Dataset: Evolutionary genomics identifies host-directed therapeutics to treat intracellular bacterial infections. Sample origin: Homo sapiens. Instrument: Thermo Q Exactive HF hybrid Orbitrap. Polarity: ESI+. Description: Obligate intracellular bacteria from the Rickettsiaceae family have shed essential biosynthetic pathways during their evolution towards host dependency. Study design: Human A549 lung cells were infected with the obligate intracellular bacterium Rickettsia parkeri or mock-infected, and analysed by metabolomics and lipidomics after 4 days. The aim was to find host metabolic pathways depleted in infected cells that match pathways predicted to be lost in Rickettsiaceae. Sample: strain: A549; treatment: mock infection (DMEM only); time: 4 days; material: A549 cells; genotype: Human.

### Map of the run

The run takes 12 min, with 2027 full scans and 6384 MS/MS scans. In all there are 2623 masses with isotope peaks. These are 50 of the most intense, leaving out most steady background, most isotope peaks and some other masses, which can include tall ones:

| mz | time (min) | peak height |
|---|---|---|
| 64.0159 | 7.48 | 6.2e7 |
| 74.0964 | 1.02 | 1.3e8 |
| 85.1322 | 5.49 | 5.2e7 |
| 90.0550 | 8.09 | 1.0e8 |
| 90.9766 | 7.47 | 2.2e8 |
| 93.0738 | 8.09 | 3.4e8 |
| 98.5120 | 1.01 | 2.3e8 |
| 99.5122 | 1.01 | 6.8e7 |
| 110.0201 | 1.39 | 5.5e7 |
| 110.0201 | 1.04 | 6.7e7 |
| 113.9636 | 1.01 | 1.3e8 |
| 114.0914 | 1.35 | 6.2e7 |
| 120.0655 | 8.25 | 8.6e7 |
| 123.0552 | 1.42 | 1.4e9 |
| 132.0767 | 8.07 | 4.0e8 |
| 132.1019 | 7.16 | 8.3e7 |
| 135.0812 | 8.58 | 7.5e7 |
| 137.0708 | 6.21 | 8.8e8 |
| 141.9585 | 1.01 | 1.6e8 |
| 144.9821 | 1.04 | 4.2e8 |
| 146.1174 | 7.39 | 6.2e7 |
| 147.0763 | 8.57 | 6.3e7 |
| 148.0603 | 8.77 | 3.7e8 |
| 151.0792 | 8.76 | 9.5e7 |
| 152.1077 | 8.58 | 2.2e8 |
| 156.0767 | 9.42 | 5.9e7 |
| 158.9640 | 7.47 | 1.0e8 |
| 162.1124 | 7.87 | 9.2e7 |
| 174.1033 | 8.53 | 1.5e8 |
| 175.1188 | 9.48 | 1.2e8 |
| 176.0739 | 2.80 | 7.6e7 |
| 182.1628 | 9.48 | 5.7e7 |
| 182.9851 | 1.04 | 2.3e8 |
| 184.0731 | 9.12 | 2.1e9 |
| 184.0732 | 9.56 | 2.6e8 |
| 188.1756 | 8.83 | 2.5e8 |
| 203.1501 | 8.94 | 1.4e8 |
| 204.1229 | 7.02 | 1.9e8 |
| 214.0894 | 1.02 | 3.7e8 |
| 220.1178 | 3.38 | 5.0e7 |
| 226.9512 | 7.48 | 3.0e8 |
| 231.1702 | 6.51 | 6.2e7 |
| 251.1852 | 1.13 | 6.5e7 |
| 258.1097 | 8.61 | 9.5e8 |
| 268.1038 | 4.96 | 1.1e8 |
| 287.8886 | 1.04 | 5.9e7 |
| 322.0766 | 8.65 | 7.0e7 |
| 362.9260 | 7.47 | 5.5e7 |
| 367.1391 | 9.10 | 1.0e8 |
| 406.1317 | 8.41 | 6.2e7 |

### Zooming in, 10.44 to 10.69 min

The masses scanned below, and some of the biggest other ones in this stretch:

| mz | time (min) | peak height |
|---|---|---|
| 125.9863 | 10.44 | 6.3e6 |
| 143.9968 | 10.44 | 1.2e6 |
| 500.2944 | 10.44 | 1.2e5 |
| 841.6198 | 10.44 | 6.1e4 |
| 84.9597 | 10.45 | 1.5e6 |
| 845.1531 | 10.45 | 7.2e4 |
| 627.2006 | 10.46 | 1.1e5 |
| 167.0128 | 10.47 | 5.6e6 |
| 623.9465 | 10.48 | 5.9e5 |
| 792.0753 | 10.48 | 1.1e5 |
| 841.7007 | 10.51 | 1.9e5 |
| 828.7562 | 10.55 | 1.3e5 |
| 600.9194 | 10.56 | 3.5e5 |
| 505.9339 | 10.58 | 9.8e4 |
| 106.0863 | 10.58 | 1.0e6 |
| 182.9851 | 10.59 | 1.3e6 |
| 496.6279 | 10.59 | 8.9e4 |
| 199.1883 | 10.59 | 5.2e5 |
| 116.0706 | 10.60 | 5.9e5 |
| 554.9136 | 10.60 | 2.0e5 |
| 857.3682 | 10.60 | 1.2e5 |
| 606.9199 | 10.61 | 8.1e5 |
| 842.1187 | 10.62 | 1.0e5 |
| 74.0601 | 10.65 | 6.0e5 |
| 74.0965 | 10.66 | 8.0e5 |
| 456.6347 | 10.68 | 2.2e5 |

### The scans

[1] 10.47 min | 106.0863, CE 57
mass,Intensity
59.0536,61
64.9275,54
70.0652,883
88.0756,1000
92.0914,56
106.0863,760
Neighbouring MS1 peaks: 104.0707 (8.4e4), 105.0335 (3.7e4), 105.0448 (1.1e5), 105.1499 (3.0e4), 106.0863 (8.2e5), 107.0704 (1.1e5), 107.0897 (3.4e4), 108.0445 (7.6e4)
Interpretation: [M+H]+ of C4H11NO2, probably Diethanolamine, OCCNCCO. Estimated probability 0.87.
Peak formulas, by exact mass: 106.0863: precursor; 88.0756: C4H10NO+ (loss of H2O); 70.0652: C4H8N+ (loss of 2 H2O)
Candidates for C4H11NO2 [M+H]+, with the chance of each: 0.87 Diethanolamine, OCCNCCO; 0.13 not listed

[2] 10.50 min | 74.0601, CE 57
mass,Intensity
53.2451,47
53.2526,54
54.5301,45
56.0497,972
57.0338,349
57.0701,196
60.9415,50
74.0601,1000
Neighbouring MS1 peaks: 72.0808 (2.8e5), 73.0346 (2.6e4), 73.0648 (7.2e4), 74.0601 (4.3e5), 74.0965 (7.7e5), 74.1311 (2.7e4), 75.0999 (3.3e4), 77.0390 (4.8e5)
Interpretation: [M+H]+ of C3H7NO; best candidate, uncertain: Aminoacetone, CC(=O)CN. Estimated probability 0.52. The spectrum may be mixed.
Peak formulas, by exact mass: 74.0601: precursor; 57.0338: C3H5O+ (loss of NH3); 56.0497: C3H6N+ (loss of H2O)
Candidates for C3H7NO [M+H]+, with the chance of each: 0.52 Aminoacetone, CC(=O)CN; 0.48 not listed

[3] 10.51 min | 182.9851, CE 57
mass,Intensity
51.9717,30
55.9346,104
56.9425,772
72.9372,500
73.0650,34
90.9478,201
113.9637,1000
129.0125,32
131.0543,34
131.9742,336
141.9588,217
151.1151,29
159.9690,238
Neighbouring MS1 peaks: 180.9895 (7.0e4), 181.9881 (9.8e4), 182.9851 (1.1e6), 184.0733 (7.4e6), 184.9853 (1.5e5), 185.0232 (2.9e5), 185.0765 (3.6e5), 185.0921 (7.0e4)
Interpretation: Likely inorganic or metal-containing ion. Estimated probability 0.80.

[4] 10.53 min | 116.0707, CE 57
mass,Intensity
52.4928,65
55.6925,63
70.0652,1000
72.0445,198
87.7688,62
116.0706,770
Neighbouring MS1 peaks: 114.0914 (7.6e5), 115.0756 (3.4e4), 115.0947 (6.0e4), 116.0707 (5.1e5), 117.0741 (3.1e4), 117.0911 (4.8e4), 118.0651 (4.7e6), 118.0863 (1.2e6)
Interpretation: Ion C5H10NO2+, likely [M+H]+ of C5H9NO2; structure open. This scan alone may not settle the call. Estimated probability 0.81.
Peak formulas, by exact mass: 116.0706: precursor; 72.0445: C3H6NO+ (loss of C2H4O); 70.0652: C4H8N+ (loss of CH2O2)
Candidates for C5H9NO2 [M+H]+, with the chance of each: 0.29 Proline, O=C(O)C1CCCN1; 0.71 not listed

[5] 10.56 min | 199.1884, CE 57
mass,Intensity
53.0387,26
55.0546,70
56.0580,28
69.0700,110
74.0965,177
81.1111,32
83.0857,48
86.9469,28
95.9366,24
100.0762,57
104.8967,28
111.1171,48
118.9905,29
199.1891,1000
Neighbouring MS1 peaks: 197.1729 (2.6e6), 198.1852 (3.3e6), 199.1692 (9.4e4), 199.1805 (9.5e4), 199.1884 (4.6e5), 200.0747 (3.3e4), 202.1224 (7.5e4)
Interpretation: Ion formula probably C12H24NO+. What was isolated is the M+1 isotope of that ion. Estimated probability 0.70.

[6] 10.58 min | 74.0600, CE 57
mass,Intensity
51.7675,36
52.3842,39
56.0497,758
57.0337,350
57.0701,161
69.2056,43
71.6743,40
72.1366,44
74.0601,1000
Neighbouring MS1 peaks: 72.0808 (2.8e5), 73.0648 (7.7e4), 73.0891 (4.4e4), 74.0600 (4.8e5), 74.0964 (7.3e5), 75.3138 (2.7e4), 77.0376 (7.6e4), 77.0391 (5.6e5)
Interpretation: [M+H]+ of C3H7NO; best candidate, uncertain: Aminoacetone, CC(=O)CN. Estimated probability 0.52. The spectrum may be mixed.
Peak formulas, by exact mass: 74.0601: precursor; 57.0337: C3H5O+ (loss of NH3); 56.0497: C3H6N+ (loss of H2O)
Candidates for C3H7NO [M+H]+, with the chance of each: 0.52 Aminoacetone, CC(=O)CN; 0.48 not listed

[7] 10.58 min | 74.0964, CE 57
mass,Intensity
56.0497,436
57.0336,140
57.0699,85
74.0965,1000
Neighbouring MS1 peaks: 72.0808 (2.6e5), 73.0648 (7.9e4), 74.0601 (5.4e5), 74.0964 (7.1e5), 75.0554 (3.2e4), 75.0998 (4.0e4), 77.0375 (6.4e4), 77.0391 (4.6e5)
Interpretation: Ion formula probably C4H12N+.

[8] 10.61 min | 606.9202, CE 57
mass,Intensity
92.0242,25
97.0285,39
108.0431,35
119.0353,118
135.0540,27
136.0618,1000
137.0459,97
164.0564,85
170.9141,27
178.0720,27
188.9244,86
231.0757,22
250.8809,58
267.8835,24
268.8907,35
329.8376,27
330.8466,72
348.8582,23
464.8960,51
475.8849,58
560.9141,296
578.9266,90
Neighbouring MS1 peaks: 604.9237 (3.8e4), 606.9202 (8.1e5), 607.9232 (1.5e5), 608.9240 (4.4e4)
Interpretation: Mass differences fit CH2O2 to 560.9141. Low-mass fragments fit 164.0564 C6H6N5O+, 137.0459 C5H5N4O+, 136.0618 C5H6N5+, 119.0353 C5H3N4+. Possible markers: 136.0618 (protonated adenine). No formula scored well. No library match.

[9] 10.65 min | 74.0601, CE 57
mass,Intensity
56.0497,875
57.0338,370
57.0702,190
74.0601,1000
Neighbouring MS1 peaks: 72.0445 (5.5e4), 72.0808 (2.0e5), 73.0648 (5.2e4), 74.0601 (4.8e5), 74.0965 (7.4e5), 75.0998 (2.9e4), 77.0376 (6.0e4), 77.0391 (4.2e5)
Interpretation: [M+H]+ of C3H7NO; best candidate, uncertain: Aminoacetone, CC(=O)CN. Estimated probability 0.52. The spectrum may be mixed.
Peak formulas, by exact mass: 74.0601: precursor; 57.0338: C3H5O+ (loss of NH3); 56.0497: C3H6N+ (loss of H2O)
Candidates for C3H7NO [M+H]+, with the chance of each: 0.52 Aminoacetone, CC(=O)CN; 0.48 not listed

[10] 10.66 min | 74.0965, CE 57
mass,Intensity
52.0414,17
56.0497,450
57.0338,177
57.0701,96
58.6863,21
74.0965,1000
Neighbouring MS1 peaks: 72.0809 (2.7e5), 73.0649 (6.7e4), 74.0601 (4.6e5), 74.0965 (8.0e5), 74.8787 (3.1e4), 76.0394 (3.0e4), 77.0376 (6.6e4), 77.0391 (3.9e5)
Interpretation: Ion formula probably C4H12N+.

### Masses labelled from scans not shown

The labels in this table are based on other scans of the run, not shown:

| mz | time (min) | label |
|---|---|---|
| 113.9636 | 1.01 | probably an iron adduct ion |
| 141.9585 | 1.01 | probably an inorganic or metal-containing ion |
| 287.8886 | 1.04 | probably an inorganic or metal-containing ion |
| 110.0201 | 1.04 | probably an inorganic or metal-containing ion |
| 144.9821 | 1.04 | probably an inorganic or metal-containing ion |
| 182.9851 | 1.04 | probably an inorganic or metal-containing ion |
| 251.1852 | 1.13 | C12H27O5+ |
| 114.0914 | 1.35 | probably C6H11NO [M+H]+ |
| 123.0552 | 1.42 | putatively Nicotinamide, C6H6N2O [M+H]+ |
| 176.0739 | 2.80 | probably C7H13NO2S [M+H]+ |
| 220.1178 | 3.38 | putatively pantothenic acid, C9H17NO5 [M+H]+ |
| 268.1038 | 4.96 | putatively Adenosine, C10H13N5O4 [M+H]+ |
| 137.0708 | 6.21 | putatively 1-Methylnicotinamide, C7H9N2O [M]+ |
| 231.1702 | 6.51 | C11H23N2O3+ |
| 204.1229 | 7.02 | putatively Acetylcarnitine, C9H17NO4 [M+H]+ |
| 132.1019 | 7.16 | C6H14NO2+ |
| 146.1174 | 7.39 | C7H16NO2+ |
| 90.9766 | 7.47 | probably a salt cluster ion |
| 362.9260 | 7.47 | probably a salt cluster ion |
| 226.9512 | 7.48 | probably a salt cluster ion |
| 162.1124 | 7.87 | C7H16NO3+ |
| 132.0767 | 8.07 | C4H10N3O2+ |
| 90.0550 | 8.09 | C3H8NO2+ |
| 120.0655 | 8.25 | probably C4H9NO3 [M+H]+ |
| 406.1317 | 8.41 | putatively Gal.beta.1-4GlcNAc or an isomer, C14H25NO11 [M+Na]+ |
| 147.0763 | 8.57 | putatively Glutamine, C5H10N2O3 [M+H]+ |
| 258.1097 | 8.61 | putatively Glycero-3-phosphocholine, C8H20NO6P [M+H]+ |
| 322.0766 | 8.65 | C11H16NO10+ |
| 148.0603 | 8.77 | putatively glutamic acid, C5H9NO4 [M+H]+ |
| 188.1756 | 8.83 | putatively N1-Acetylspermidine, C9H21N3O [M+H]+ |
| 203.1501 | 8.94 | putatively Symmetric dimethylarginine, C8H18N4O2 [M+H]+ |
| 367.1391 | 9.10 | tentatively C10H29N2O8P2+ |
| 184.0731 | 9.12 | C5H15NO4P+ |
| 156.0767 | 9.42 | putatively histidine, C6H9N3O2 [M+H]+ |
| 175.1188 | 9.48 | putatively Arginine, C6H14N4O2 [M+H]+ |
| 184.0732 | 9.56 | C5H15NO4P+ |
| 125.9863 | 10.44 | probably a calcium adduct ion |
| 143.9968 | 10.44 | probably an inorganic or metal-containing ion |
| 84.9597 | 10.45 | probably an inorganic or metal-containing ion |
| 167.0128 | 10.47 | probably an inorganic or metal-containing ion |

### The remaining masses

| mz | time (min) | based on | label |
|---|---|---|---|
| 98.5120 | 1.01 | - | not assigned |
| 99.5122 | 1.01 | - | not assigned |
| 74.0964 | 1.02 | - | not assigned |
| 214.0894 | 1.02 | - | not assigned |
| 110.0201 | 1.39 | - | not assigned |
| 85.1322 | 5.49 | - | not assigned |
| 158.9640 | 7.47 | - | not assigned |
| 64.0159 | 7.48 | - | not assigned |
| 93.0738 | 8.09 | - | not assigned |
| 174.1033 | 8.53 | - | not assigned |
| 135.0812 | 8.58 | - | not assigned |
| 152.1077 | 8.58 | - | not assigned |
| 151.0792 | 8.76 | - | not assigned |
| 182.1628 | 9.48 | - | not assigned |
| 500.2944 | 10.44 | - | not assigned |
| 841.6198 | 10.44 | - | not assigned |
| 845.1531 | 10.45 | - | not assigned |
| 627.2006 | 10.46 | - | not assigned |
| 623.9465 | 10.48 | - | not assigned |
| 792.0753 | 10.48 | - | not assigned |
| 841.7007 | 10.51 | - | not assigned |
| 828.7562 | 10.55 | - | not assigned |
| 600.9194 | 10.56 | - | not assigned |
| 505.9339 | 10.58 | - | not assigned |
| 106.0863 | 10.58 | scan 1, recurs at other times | likely Diethanolamine, C4H11NO2 [M+H]+, usually a lab contaminant (perhaps background, or a peak's tail) |
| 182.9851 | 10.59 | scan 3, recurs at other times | probably an inorganic or metal-containing ion (perhaps background, or a peak's tail) |
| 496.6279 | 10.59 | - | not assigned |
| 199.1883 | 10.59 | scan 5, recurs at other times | perhaps an isotope peak of C12H24NO+ (perhaps background, or a peak's tail) |
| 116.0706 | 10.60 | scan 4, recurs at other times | probably C5H9NO2 [M+H]+ (perhaps background, or a peak's tail) |
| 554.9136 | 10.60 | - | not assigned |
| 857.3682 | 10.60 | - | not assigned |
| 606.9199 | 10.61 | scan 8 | not assigned |
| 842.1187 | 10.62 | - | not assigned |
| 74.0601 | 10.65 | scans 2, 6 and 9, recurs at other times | tentatively Aminoacetone, C3H7NO [M+H]+ (the spectrum may be mixed) (perhaps background, or a peak's tail) |
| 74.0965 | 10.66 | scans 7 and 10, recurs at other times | tentatively C4H12N+ (perhaps background, or a peak's tail) |
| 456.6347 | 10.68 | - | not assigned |